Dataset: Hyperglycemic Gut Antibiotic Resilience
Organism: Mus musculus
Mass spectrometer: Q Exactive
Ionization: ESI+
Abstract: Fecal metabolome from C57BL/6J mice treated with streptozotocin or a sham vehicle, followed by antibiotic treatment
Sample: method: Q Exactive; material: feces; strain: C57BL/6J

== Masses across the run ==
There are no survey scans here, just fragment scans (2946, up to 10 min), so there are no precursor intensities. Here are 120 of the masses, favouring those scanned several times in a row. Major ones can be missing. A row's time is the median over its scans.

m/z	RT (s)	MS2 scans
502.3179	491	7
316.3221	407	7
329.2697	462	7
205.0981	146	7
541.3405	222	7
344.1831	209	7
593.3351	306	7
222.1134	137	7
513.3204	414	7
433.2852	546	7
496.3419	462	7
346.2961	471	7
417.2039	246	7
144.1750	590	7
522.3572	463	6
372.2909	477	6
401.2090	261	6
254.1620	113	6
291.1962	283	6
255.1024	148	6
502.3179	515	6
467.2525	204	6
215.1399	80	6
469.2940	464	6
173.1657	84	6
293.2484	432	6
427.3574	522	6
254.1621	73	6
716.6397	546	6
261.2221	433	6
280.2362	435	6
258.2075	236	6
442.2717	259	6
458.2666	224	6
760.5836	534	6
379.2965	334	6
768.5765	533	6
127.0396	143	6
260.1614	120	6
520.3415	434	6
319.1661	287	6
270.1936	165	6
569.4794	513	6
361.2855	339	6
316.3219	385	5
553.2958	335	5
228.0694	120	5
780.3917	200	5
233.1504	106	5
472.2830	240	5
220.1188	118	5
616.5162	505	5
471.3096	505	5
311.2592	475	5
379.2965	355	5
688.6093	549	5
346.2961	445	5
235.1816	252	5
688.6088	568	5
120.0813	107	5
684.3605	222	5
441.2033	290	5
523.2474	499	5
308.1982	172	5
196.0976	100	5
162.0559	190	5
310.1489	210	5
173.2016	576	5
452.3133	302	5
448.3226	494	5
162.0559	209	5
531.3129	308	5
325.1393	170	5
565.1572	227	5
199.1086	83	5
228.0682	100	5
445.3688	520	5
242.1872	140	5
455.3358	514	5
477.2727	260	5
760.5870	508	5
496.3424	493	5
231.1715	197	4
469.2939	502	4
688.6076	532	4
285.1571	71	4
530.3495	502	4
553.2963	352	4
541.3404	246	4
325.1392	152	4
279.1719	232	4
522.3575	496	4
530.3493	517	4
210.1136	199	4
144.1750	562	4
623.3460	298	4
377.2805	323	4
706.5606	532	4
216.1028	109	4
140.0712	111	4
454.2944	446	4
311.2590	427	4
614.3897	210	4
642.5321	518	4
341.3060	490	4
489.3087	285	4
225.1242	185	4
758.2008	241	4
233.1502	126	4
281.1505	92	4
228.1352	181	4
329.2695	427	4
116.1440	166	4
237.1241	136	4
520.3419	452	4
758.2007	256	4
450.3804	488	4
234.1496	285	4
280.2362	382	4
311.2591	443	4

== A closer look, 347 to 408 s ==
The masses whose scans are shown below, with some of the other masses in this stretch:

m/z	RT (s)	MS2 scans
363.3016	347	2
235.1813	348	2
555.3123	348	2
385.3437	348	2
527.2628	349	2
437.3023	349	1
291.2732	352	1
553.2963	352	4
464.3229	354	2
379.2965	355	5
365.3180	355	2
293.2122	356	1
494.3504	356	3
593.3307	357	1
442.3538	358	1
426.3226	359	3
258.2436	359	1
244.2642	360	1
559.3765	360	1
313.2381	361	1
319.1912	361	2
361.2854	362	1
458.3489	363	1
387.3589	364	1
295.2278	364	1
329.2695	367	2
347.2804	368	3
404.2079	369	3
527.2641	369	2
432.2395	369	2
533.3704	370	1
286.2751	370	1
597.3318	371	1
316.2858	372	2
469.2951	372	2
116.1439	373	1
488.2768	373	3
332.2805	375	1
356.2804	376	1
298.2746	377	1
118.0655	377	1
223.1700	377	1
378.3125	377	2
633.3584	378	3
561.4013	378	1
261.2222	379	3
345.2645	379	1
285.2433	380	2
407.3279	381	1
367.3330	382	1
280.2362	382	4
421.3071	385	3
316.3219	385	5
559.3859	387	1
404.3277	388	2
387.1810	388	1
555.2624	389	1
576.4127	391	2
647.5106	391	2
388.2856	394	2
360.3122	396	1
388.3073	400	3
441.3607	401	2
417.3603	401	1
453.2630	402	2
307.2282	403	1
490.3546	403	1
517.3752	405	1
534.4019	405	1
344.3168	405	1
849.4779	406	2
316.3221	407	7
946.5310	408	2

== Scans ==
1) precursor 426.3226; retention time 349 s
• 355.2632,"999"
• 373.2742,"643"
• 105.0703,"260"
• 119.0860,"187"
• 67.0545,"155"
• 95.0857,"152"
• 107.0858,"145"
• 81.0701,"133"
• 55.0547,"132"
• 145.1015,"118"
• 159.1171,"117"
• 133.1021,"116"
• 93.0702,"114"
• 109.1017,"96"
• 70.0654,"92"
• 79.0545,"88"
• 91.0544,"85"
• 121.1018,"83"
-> Ion formula C24H44NO5+; adduct and structure open. Confidence 1.00. Class: Steroids and steroid derivatives.
Peaks: m/z 373.2742 C24H37O3+; m/z 355.2632 C24H35O2+; m/z 159.1171 C12H15+; m/z 145.1015 C11H13+; m/z 133.1021 C10H13+; m/z 121.1018 C9H13+; m/z 119.0860 C9H11+; m/z 109.1017 C8H13+; m/z 107.0858 C8H11+; m/z 105.0703 C8H9+; m/z 95.0857 C7H11+; m/z 93.0702 C7H9+; m/z 91.0544 C7H7+; m/z 81.0701 C6H9+; m/z 79.0545 C6H7+; m/z 67.0545 C5H7+; m/z 55.0547 C4H7+

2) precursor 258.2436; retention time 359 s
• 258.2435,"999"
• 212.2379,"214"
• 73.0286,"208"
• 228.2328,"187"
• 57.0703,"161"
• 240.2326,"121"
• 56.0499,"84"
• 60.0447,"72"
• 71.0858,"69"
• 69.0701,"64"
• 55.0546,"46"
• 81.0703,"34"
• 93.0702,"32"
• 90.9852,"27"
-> Ion formula C15H32NO2+; adduct and structure open. Confidence 1.00.
Peaks: m/z 258.2435 C15H32NO2+ (precursor); m/z 240.2326 C15H30NO+; m/z 228.2328 C14H30NO+; m/z 212.2379 C14H30N+; m/z 93.0702 C7H9+; m/z 81.0703 C6H9+; m/z 73.0286 C3H5O2+; m/z 71.0858 C5H11+; m/z 69.0701 C5H9+; m/z 60.0447 C2H6NO+; m/z 57.0703 C4H9+; m/z 56.0499 C3H6N+; m/z 55.0546 C4H7+

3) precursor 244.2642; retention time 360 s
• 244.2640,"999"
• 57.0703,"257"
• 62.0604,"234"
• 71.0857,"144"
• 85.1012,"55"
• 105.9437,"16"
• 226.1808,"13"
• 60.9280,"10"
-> Ion formula C15H34NO+; adduct and structure open. Confidence 1.00.
Peaks: m/z 244.2640 C15H34NO+ (precursor); m/z 85.1012 C6H13+; m/z 71.0857 C5H11+; m/z 62.0604 C2H8NO+; m/z 57.0703 C4H9+

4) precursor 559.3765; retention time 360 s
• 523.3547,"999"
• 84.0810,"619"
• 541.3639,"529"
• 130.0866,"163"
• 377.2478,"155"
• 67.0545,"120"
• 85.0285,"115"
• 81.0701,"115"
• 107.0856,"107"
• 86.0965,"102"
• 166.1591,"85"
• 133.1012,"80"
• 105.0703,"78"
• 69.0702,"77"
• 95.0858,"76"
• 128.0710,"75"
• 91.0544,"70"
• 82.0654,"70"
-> Ion formula probably C32H51N2O6+. Confidence 0.78.
Peaks: m/z 541.3639 C32H49N2O5+; m/z 523.3547 C32H47N2O4+; m/z 166.1591 C11H20N+; m/z 133.1012 C10H13+; m/z 130.0866 C6H12NO2+; m/z 128.0710 C6H10NO2+; m/z 107.0856 C8H11+; m/z 105.0703 C8H9+; m/z 95.0858 C7H11+; m/z 91.0544 C7H7+; m/z 86.0965 C5H12N+; m/z 85.0285 C4H5O2+; m/z 84.0810 C5H10N+; m/z 82.0654 C5H8N+; m/z 81.0701 C6H9+; m/z 69.0702 C5H9+; m/z 67.0545 C5H7+

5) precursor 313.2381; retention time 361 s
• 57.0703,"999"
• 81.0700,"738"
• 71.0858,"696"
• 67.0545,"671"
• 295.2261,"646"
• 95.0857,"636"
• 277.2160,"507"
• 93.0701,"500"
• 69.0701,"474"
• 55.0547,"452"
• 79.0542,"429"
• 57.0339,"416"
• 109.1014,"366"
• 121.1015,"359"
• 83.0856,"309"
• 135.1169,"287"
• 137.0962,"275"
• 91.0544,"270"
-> Level 3: related to the [M+H-H2O]+ ion of 16-hydroxypalmitic acid, O=C(O)CCCCCCCCCCCCCCCO, with +C2H2O2 (+58.0055 Da). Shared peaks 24, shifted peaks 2. That gives C18H33O4+. The formula is firmer than the structure.
Peaks: m/z 277.2160 C18H29O2+; m/z 135.1169 C10H15+; m/z 121.1015 C9H13+; m/z 109.1014 C8H13+; m/z 95.0857 C7H11+; m/z 93.0701 C7H9+; m/z 91.0544 C7H7+; m/z 83.0856 C6H11+; m/z 81.0700 C6H9+; m/z 79.0542 C6H7+; m/z 71.0858 C5H11+; m/z 69.0701 C5H9+; m/z 67.0545 C5H7+; m/z 57.0703 C4H9+; m/z 57.0339 C3H5O+; m/z 55.0547 C4H7+

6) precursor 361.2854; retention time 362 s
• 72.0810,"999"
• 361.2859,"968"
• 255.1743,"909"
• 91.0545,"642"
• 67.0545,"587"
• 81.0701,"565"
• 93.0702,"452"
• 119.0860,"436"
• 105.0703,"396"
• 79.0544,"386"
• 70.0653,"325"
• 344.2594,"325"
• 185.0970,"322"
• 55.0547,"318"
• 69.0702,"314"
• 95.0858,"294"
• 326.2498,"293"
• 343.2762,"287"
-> Formula only (level 4): ion C22H37N2O2+; adduct uncertain.
Peaks: m/z 361.2859 C22H37N2O2+ (precursor); m/z 344.2594 C22H34NO2+; m/z 343.2762 C22H35N2O+; m/z 326.2498 C22H32NO+; m/z 185.0970 C13H13O+; m/z 119.0860 C9H11+; m/z 105.0703 C8H9+; m/z 95.0858 C7H11+; m/z 93.0702 C7H9+; m/z 91.0545 C7H7+; m/z 81.0701 C6H9+; m/z 79.0544 C6H7+; m/z 72.0810 C4H10N+; m/z 70.0653 C4H8N+; m/z 69.0702 C5H9+; m/z 67.0545 C5H7+; m/z 55.0547 C4H7+

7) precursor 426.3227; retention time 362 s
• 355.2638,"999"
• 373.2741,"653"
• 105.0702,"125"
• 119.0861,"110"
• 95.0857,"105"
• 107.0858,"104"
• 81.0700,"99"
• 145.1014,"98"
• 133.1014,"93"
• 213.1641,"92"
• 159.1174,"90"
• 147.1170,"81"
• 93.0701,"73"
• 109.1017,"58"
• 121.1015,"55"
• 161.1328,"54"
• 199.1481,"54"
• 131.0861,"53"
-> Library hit: cholic acid; C24H40O5; [M+NH4]+; C1(O)CC2CC(O)CCC2(C)C2CC(O)C3(C)C(C(C)CCC(=O)O)CCC3C12. Class: Steroids and steroid derivatives.
Peaks: m/z 373.2741 C24H37O3+; m/z 355.2638 C24H35O2+; m/z 213.1641 C16H21+; m/z 199.1481 C15H19+; m/z 161.1328 C12H17+; m/z 159.1174 C12H15+; m/z 147.1170 C11H15+; m/z 145.1014 C11H13+; m/z 133.1014 C10H13+; m/z 131.0861 C10H11+; m/z 121.1015 C9H13+; m/z 119.0861 C9H11+; m/z 109.1017 C8H13+; m/z 107.0858 C8H11+; m/z 105.0702 C8H9+; m/z 95.0857 C7H11+; m/z 93.0701 C7H9+; m/z 81.0700 C6H9+

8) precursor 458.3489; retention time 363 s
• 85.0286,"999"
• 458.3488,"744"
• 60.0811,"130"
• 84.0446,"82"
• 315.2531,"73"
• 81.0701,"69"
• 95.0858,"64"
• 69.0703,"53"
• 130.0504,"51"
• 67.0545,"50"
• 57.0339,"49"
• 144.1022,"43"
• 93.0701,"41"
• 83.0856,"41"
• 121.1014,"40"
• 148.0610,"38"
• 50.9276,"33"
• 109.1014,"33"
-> Lipid: CAR 18:1;O2 (C25H47NO6, [M+H]+). The places of the oxygens and of any double bond are not determined.
Peaks: m/z 458.3488 C25H48NO6+ (precursor); m/z 315.2531 C18H35O4+; m/z 144.1022 C7H14NO2+; m/z 130.0504 C5H8NO3+; m/z 95.0858 C7H11+; m/z 93.0701 C7H9+; m/z 85.0286 C4H5O2+; m/z 84.0446 C4H6NO+; m/z 83.0856 C6H11+; m/z 81.0701 C6H9+; m/z 69.0703 C5H9+; m/z 67.0545 C5H7+; m/z 60.0811 C3H10N+; m/z 57.0339 C3H5O+

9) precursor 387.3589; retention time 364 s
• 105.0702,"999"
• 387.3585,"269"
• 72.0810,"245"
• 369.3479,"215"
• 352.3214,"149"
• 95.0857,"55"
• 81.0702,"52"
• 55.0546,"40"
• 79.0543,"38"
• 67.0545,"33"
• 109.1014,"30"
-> Ion C22H47N2O3+, likely [M+H]+ of C22H46N2O3; structure open. Confidence 0.93.
Peaks: m/z 387.3585 C22H47N2O3+ (precursor); m/z 369.3479 C22H45N2O2+; m/z 352.3214 C22H42NO2+; m/z 105.0702 C8H9+; m/z 95.0857 C7H11+; m/z 81.0702 C6H9+; m/z 72.0810 C4H10N+; m/z 55.0546 C4H7+

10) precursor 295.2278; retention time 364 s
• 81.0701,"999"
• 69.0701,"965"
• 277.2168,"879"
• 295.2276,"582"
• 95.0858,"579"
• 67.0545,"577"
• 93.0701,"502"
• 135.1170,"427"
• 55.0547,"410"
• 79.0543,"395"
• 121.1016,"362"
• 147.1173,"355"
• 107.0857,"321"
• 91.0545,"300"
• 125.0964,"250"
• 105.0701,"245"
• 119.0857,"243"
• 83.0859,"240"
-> Ion formula C18H31O3+; adduct and structure open. Confidence 1.00.
Peaks: m/z 295.2276 C18H31O3+ (precursor); m/z 277.2168 C18H29O2+; m/z 147.1173 C11H15+; m/z 135.1170 C10H15+; m/z 125.0964 C8H13O+; m/z 121.1016 C9H13+; m/z 119.0857 C9H11+; m/z 107.0857 C8H11+; m/z 105.0701 C8H9+; m/z 95.0858 C7H11+; m/z 93.0701 C7H9+; m/z 91.0545 C7H7+; m/z 83.0859 C6H11+; m/z 81.0701 C6H9+; m/z 79.0543 C6H7+; m/z 69.0701 C5H9+; m/z 67.0545 C5H7+; m/z 55.0547 C4H7+

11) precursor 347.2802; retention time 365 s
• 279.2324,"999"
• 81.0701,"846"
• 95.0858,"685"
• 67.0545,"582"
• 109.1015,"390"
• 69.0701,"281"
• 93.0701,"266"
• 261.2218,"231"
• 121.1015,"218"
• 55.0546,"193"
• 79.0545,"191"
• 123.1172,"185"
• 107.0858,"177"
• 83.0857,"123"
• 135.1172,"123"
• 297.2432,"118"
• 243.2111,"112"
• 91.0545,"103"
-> Ion C19H39O5+, likely [M+H]+ of C19H38O5; structure open. Confidence 0.98. Class: Fatty Acyls.
Peaks: m/z 297.2432 C18H33O3+; m/z 279.2324 C18H31O2+; m/z 261.2218 C18H29O+; m/z 243.2111 C18H27+; m/z 135.1172 C10H15+; m/z 123.1172 C9H15+; m/z 121.1015 C9H13+; m/z 109.1015 C8H13+; m/z 107.0858 C8H11+; m/z 95.0858 C7H11+; m/z 93.0701 C7H9+; m/z 91.0545 C7H7+; m/z 83.0857 C6H11+; m/z 81.0701 C6H9+; m/z 79.0545 C6H7+; m/z 69.0701 C5H9+; m/z 67.0545 C5H7+; m/z 55.0546 C4H7+

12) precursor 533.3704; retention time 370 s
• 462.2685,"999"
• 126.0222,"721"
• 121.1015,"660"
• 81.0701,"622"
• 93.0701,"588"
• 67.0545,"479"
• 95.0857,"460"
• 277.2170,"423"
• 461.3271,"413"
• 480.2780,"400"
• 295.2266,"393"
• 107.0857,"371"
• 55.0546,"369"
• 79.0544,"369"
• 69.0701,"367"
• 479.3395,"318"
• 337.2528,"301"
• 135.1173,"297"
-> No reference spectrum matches. Formula: undetermined. Mass differences fit 3 H2O to 479.3395. Small ions: 135.1173 C10H15+, 121.1015 C9H13+, 107.0857 C8H11+, 95.0857 C7H11+, 93.0701 C7H9+, 81.0701 C6H9+, 79.0544 C6H7+, 69.0701 C5H9+, 67.0545 C5H7+, 55.0546 C4H7+.

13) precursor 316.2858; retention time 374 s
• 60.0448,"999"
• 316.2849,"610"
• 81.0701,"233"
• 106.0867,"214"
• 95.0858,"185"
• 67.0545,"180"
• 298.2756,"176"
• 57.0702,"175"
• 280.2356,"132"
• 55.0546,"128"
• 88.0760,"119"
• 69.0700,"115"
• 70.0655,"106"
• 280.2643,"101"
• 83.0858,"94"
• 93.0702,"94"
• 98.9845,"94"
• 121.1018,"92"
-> Ion C18H38NO3+, likely [M+H]+ of C18H37NO3; structure open. Confidence 0.82.
Peaks: m/z 316.2849 C18H38NO3+ (precursor); m/z 298.2756 C18H36NO2+; m/z 280.2643 C18H34NO+; m/z 121.1018 C9H13+; m/z 106.0867 C4H12NO2+; m/z 95.0858 C7H11+; m/z 93.0702 C7H9+; m/z 88.0760 C4H10NO+; m/z 83.0858 C6H11+; m/z 81.0701 C6H9+; m/z 70.0655 C4H8N+; m/z 69.0700 C5H9+; m/z 67.0545 C5H7+; m/z 60.0448 C2H6NO+; m/z 57.0702 C4H9+; m/z 55.0546 C4H7+

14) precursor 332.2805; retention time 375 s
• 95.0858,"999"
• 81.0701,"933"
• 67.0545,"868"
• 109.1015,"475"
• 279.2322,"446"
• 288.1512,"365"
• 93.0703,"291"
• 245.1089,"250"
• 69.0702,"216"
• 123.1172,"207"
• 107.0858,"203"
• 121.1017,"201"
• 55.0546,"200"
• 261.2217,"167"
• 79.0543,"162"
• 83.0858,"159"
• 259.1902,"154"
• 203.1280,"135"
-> Ion C18H38NO4+, likely [M+NH4]+ of C18H34O4; structure open. Confidence 0.96. Class: Fatty Acyls.
Peaks: m/z 279.2322 C18H31O2+; m/z 261.2217 C18H29O+; m/z 259.1902 C14H27O4+; m/z 203.1280 C10H19O4+; m/z 123.1172 C9H15+; m/z 121.1017 C9H13+; m/z 109.1015 C8H13+; m/z 107.0858 C8H11+; m/z 95.0858 C7H11+; m/z 93.0703 C7H9+; m/z 83.0858 C6H11+; m/z 81.0701 C6H9+; m/z 79.0543 C6H7+; m/z 69.0702 C5H9+; m/z 67.0545 C5H7+; m/z 55.0546 C4H7+

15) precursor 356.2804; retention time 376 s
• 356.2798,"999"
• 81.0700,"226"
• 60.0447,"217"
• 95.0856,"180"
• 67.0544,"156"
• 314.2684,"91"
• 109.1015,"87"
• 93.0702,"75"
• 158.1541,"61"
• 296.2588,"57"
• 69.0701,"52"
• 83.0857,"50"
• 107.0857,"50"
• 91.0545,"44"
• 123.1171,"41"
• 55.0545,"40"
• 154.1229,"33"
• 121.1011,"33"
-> Ion formula C20H38NO4+; adduct and structure open. Confidence 1.00.
Peaks: m/z 356.2798 C20H38NO4+ (precursor); m/z 314.2684 C18H36NO3+; m/z 296.2588 C18H34NO2+; m/z 158.1541 C9H20NO+; m/z 154.1229 C9H16NO+; m/z 123.1171 C9H15+; m/z 121.1011 C9H13+; m/z 109.1015 C8H13+; m/z 107.0857 C8H11+; m/z 95.0856 C7H11+; m/z 93.0702 C7H9+; m/z 91.0545 C7H7+; m/z 83.0857 C6H11+; m/z 81.0700 C6H9+; m/z 69.0701 C5H9+; m/z 67.0544 C5H7+; m/z 60.0447 C2H6NO+; m/z 55.0545 C4H7+

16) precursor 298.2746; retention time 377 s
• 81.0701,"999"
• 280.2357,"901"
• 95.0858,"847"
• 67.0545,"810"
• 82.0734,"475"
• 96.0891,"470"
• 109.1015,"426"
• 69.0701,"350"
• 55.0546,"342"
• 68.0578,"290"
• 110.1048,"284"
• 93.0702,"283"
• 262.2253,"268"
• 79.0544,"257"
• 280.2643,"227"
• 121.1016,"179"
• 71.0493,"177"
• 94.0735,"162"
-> Ion formula C18H36NO2+; adduct and structure open. Confidence 0.97.
Peaks: m/z 280.2643 C18H34NO+; m/z 121.1016 C9H13+; m/z 109.1015 C8H13+; m/z 95.0858 C7H11+; m/z 93.0702 C7H9+; m/z 81.0701 C6H9+; m/z 79.0544 C6H7+; m/z 71.0493 C4H7O+; m/z 69.0701 C5H9+; m/z 67.0545 C5H7+; m/z 55.0546 C4H7+

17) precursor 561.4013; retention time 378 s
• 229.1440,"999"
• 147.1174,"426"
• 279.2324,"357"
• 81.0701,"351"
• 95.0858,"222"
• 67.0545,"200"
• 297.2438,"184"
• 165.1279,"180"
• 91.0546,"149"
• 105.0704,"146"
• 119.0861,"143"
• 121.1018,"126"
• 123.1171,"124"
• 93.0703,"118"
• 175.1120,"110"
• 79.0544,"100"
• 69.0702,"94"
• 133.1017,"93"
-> Ion C30H57O9+, likely [M+H]+ of C30H56O9; structure open. Confidence 0.96.
Peaks: m/z 297.2438 C18H33O3+; m/z 279.2324 C18H31O2+; m/z 229.1440 C12H21O4+; m/z 175.1120 C12H15O+; m/z 165.1279 C11H17O+; m/z 147.1174 C11H15+; m/z 133.1017 C10H13+; m/z 123.1171 C9H15+; m/z 121.1018 C9H13+; m/z 119.0861 C9H11+; m/z 105.0704 C8H9+; m/z 95.0858 C7H11+; m/z 93.0703 C7H9+; m/z 91.0546 C7H7+; m/z 81.0701 C6H9+; m/z 79.0544 C6H7+; m/z 69.0702 C5H9+; m/z 67.0545 C5H7+

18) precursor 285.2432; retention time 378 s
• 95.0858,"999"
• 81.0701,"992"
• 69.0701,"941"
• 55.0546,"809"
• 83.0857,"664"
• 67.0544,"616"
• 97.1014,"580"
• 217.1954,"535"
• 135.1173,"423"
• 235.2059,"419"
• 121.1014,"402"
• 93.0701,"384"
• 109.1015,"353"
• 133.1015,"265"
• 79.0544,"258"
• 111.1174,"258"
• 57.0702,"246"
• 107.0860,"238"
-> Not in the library, but it fragments like Methyl 12-hydroxyoctadecanoate (CCCCCCC(O)CCCCCCCCCCC(=O)OC) offset by -30.0470 = -C2H6. (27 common, 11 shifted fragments) Ion C17H33O3+, neutral C17H32O3. The link is tentative.
Peaks: m/z 235.2059 C16H27O+; m/z 217.1954 C16H25+; m/z 135.1173 C10H15+; m/z 133.1015 C10H13+; m/z 121.1014 C9H13+; m/z 111.1174 C8H15+; m/z 109.1015 C8H13+; m/z 107.0860 C8H11+; m/z 97.1014 C7H13+; m/z 95.0858 C7H11+; m/z 93.0701 C7H9+; m/z 83.0857 C6H11+; m/z 81.0701 C6H9+; m/z 79.0544 C6H7+; m/z 69.0701 C5H9+; m/z 67.0544 C5H7+; m/z 57.0702 C4H9+; m/z 55.0546 C4H7+

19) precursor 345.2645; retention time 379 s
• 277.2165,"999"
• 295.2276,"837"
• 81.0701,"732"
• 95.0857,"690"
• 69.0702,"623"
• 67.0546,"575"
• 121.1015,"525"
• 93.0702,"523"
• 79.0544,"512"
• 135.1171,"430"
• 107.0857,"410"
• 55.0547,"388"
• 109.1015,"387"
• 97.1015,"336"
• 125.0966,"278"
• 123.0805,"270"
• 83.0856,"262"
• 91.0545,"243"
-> Ion C19H37O5+, likely [M+H]+ of C19H36O5; structure open. Confidence 0.98. Class: Fatty Acyls.
Peaks: m/z 295.2276 C18H31O3+; m/z 277.2165 C18H29O2+; m/z 135.1171 C10H15+; m/z 125.0966 C8H13O+; m/z 123.0805 C8H11O+; m/z 121.1015 C9H13+; m/z 109.1015 C8H13+; m/z 107.0857 C8H11+; m/z 97.1015 C7H13+; m/z 95.0857 C7H11+; m/z 93.0702 C7H9+; m/z 91.0545 C7H7+; m/z 83.0856 C6H11+; m/z 81.0701 C6H9+; m/z 79.0544 C6H7+; m/z 69.0702 C5H9+; m/z 67.0546 C5H7+; m/z 55.0547 C4H7+

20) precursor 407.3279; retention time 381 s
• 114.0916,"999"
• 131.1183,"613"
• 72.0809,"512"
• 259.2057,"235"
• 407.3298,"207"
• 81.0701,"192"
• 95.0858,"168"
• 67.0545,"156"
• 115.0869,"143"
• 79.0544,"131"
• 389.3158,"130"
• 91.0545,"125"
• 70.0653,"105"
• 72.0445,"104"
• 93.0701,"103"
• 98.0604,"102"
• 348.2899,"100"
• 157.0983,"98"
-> Ion C24H43N2O3+, likely [M+H]+ of C24H42N2O3; structure open. Confidence 0.70.
Peaks: m/z 407.3298 C24H43N2O3+ (precursor); m/z 389.3158 C24H41N2O2+; m/z 348.2899 C22H38NO2+; m/z 259.2057 C18H27O+; m/z 157.0983 C7H13N2O2+; m/z 131.1183 C6H15N2O+; m/z 115.0869 C5H11N2O+; m/z 114.0916 C6H12NO+; m/z 98.0604 C5H8NO+; m/z 95.0858 C7H11+; m/z 93.0701 C7H9+; m/z 91.0545 C7H7+; m/z 81.0701 C6H9+; m/z 79.0544 C6H7+; m/z 72.0809 C4H10N+; m/z 72.0445 C3H6NO+; m/z 70.0653 C4H8N+; m/z 67.0545 C5H7+

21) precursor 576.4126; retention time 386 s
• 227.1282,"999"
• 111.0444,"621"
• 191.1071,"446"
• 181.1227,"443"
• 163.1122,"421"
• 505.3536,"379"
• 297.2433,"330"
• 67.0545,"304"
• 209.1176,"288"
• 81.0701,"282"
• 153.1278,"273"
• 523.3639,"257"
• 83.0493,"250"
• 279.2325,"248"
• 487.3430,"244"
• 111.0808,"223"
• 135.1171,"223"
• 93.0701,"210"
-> Ion C30H58NO9+, likely [M+NH4]+ of C30H54O9; structure open. Confidence 0.98.
Peaks: m/z 523.3639 C30H51O7+; m/z 505.3536 C30H49O6+; m/z 487.3430 C30H47O5+; m/z 297.2433 C18H33O3+; m/z 279.2325 C18H31O2+; m/z 227.1282 C12H19O4+; m/z 209.1176 C12H17O3+; m/z 191.1071 C12H15O2+; m/z 181.1227 C11H17O2+; m/z 163.1122 C11H15O+; m/z 153.1278 C10H17O+; m/z 135.1171 C10H15+; m/z 111.0808 C7H11O+; m/z 111.0444 C6H7O2+; m/z 93.0701 C7H9+; m/z 83.0493 C5H7O+; m/z 81.0701 C6H9+; m/z 67.0545 C5H7+

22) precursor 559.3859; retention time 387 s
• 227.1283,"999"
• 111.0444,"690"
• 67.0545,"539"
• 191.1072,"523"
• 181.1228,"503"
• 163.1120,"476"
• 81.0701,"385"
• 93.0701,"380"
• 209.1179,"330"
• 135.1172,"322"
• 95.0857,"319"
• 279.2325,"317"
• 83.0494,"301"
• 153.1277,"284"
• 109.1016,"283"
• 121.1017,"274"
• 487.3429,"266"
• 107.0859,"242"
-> Comes out with scan 21, and together they fit one molecule, C30H54O9, as [M+NH4]+ there and [M+H]+ here. Without that clue: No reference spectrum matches. Formula: undetermined. Small ions: 163.1120 C11H15O+, 153.1277 C10H17O+, 135.1172 C10H15+, 121.1017 C9H13+, 111.0444 C6H7O2+, 109.1016 C8H13+, 107.0859 C8H11+, 95.0857 C7H11+, 93.0701 C7H9+, 83.0494 C5H7O+, 81.0701 C6H9+, 67.0545 C5H7+.

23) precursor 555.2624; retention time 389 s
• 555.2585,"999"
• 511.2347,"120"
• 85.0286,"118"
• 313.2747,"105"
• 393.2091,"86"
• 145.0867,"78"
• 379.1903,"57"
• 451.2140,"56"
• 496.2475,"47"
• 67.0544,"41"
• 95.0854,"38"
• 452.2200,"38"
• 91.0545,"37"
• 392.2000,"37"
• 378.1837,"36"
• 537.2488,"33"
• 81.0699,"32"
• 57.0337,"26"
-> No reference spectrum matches. Formula: undetermined. Mass differences fit C6H10O5 to 393.2091. Small ions: 145.0867 C7H13O3+, 95.0854 C7H11+, 91.0545 C7H7+, 85.0286 C4H5O2+, 81.0699 C6H9+, 67.0544 C5H7+, 57.0337 C3H5O+. Often a marker: 91.0545 (benzyl or tropylium); isomers are possible.

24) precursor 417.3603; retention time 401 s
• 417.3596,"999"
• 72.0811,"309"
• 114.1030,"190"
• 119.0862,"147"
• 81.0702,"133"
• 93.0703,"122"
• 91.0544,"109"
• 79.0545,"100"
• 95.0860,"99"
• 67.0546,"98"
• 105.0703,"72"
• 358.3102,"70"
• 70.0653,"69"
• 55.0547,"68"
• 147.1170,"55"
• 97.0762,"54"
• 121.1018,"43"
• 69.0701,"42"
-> Ion C25H45N4O+, likely [M+H]+ of C25H44N4O; structure open. Confidence 0.77.
Peaks: m/z 417.3596 C25H45N4O+ (precursor); m/z 147.1170 C11H15+; m/z 121.1018 C9H13+; m/z 119.0862 C9H11+; m/z 114.1030 C5H12N3+; m/z 105.0703 C8H9+; m/z 97.0762 C5H9N2+; m/z 95.0860 C7H11+; m/z 93.0703 C7H9+; m/z 91.0544 C7H7+; m/z 81.0702 C6H9+; m/z 79.0545 C6H7+; m/z 72.0811 C4H10N+; m/z 70.0653 C4H8N+; m/z 69.0701 C5H9+; m/z 67.0546 C5H7+; m/z 55.0547 C4H7+

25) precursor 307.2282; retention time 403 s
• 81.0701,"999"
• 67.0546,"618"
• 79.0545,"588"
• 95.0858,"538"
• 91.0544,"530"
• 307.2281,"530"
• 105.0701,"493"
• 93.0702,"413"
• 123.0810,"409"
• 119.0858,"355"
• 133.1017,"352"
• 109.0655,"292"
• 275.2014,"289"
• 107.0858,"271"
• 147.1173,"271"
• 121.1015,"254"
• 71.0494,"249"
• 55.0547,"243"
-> Ion C19H31O3+, likely [M+H]+ of C19H30O3; structure open. Confidence 0.70.
Peaks: m/z 307.2281 C19H31O3+ (precursor); m/z 275.2014 C18H27O2+; m/z 147.1173 C11H15+; m/z 133.1017 C10H13+; m/z 123.0810 C8H11O+; m/z 121.1015 C9H13+; m/z 119.0858 C9H11+; m/z 109.0655 C7H9O+; m/z 107.0858 C8H11+; m/z 105.0701 C8H9+; m/z 95.0858 C7H11+; m/z 93.0702 C7H9+; m/z 91.0544 C7H7+; m/z 81.0701 C6H9+; m/z 79.0545 C6H7+; m/z 71.0494 C4H7O+; m/z 67.0546 C5H7+; m/z 55.0547 C4H7+

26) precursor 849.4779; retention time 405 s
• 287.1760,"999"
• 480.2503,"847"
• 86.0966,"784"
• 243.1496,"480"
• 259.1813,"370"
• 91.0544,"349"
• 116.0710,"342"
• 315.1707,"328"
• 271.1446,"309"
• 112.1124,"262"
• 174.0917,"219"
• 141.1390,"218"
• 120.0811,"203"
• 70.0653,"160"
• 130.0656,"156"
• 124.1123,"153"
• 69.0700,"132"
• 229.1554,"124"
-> Ion formula probably C45H65N6O10+. Confidence 0.52.
Peaks: m/z 480.2503 C27H34N3O5+; m/z 315.1707 C18H23N2O3+; m/z 287.1760 C17H23N2O2+; m/z 271.1446 C16H19N2O2+; m/z 259.1813 C16H23N2O+; m/z 243.1496 C15H19N2O+; m/z 229.1554 C11H21N2O3+; m/z 174.0917 C11H12NO+; m/z 141.1390 C8H17N2+; m/z 130.0656 C9H8N+; m/z 124.1123 C8H14N+; m/z 120.0811 C8H10N+; m/z 116.0710 C5H10NO2+; m/z 112.1124 C7H14N+; m/z 91.0544 C7H7+; m/z 86.0966 C5H12N+; m/z 70.0653 C4H8N+; m/z 69.0700 C5H9+

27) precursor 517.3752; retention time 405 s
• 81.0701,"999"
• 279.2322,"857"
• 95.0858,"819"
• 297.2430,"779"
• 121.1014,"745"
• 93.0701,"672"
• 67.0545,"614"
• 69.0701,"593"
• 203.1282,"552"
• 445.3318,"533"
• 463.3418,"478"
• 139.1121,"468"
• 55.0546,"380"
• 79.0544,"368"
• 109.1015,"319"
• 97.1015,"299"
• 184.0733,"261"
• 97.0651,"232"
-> Ion C28H53O8+, likely [M+H]+ of C28H52O8; structure open. Confidence 0.97. Class: Fatty Acyls.
Peaks: m/z 463.3418 C28H47O5+; m/z 445.3318 C28H45O4+; m/z 297.2430 C18H33O3+; m/z 279.2322 C18H31O2+; m/z 203.1282 C10H19O4+; m/z 139.1121 C9H15O+; m/z 121.1014 C9H13+; m/z 109.1015 C8H13+; m/z 97.1015 C7H13+; m/z 97.0651 C6H9O+; m/z 95.0858 C7H11+; m/z 93.0701 C7H9+; m/z 81.0701 C6H9+; m/z 79.0544 C6H7+; m/z 69.0701 C5H9+; m/z 67.0545 C5H7+; m/z 55.0546 C4H7+

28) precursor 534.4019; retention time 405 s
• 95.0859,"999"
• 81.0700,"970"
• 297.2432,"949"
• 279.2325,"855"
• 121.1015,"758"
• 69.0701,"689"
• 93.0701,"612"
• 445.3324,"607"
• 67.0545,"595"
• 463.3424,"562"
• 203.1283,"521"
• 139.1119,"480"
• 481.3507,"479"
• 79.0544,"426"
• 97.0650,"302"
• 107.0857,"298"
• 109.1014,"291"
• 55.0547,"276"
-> Elutes with scan 27, and together they fit one molecule, C28H52O8, as [M+H]+ there and [M+NH4]+ here. So this ion is probably C28H56NO8+.
Peaks: m/z 463.3424 C28H47O5+; m/z 445.3324 C28H45O4+; m/z 297.2432 C18H33O3+; m/z 279.2325 C18H31O2+; m/z 203.1283 C10H19O4+; m/z 139.1119 C9H15O+; m/z 121.1015 C9H13+; m/z 109.1014 C8H13+; m/z 107.0857 C8H11+; m/z 97.0650 C6H9O+; m/z 95.0859 C7H11+; m/z 93.0701 C7H9+; m/z 81.0700 C6H9+; m/z 79.0544 C6H7+; m/z 69.0701 C5H9+; m/z 67.0545 C5H7+; m/z 55.0547 C4H7+

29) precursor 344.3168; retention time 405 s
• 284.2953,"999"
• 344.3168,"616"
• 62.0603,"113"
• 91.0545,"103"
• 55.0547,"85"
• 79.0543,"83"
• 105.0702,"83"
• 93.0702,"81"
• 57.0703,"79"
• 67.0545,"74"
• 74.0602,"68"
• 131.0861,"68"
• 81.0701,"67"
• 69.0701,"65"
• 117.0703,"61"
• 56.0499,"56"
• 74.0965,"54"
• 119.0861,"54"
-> Ion C20H42NO3+, likely [M+H]+ of C20H41NO3; structure open. Confidence 0.99.
Peaks: m/z 344.3168 C20H42NO3+ (precursor); m/z 284.2953 C18H38NO+; m/z 131.0861 C10H11+; m/z 119.0861 C9H11+; m/z 117.0703 C9H9+; m/z 105.0702 C8H9+; m/z 93.0702 C7H9+; m/z 91.0545 C7H7+; m/z 81.0701 C6H9+; m/z 79.0543 C6H7+; m/z 74.0965 C4H12N+; m/z 74.0602 C3H8NO+; m/z 69.0701 C5H9+; m/z 67.0545 C5H7+; m/z 62.0603 C2H8NO+; m/z 57.0703 C4H9+; m/z 56.0499 C3H6N+; m/z 55.0547 C4H7+

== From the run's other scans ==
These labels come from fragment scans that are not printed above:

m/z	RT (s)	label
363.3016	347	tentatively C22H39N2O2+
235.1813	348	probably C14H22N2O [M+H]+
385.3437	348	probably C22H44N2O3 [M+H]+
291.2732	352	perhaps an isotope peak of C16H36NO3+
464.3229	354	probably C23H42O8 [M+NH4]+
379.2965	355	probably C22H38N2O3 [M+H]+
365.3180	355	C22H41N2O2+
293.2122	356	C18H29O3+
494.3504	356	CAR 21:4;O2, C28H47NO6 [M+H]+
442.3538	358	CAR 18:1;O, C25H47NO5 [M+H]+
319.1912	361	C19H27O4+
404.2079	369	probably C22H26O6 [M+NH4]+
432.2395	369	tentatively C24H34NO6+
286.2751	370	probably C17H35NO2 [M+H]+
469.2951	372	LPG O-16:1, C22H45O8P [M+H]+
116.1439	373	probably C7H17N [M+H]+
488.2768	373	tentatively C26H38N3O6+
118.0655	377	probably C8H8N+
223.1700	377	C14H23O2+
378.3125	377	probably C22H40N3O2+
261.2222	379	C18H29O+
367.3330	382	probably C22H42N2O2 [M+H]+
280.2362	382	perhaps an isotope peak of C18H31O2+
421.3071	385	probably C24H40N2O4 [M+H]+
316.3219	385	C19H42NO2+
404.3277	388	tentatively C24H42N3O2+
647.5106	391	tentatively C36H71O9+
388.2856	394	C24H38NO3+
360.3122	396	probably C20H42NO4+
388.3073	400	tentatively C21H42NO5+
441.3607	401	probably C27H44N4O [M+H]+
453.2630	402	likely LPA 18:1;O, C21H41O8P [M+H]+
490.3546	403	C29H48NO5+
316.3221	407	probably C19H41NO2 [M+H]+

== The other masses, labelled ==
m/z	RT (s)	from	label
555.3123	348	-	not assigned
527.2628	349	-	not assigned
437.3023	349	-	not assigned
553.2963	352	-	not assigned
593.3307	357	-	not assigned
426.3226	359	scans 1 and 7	putatively cholic acid, C24H40O5 [M+NH4]+
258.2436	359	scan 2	C15H32NO2+
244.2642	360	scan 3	C15H34NO+
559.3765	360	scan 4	tentatively C32H51N2O6+
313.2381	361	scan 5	C18H33O4+
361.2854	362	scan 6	C22H37N2O2+
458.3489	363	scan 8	CAR 18:1;O2, C25H47NO6 [M+H]+
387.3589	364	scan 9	probably C22H46N2O3 [M+H]+
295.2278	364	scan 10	C18H31O3+
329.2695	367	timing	probably [M+H-H2O]+ of the molecule that gives 347.2804 (C19H38O5)
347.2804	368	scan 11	probably C19H38O5 [M+H]+
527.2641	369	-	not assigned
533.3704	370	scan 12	not assigned
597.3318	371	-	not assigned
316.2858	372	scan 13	probably C18H37NO3 [M+H]+
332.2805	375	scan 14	probably C18H34O4 [M+NH4]+
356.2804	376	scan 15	C20H38NO4+
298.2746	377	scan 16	C18H36NO2+
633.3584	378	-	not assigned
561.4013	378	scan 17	probably C30H56O9 [M+H]+
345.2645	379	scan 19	probably C19H36O5 [M+H]+
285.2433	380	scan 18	C17H33O3+
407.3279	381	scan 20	probably C24H42N2O3 [M+H]+
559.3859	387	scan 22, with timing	probably [M+H]+ of the molecule that gives 576.4127 (C30H54O9)
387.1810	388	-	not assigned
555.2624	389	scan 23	not assigned
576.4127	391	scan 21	probably C30H54O9 [M+NH4]+
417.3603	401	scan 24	probably C25H44N4O [M+H]+
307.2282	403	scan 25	probably C19H30O3 [M+H]+
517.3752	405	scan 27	probably C28H52O8 [M+H]+
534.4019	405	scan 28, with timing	probably [M+NH4]+ of the molecule that gives 517.3752 (C28H52O8)
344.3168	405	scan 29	probably C20H41NO3 [M+H]+
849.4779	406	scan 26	tentatively C45H65N6O10+
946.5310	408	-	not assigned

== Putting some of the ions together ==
- At 368 s, 2 masses probably come from one molecule, C19H38O5: 347.2804 [M+H]+ and 329.2695 [M+H-H2O]+.
- At 391 s, 2 masses probably come from one molecule, C30H54O9: 576.4127 [M+NH4]+ and 559.3859 [M+H]+.
- At 405 s, 2 masses probably come from one molecule, C28H52O8: 517.3752 [M+H]+ and 534.4019 [M+NH4]+.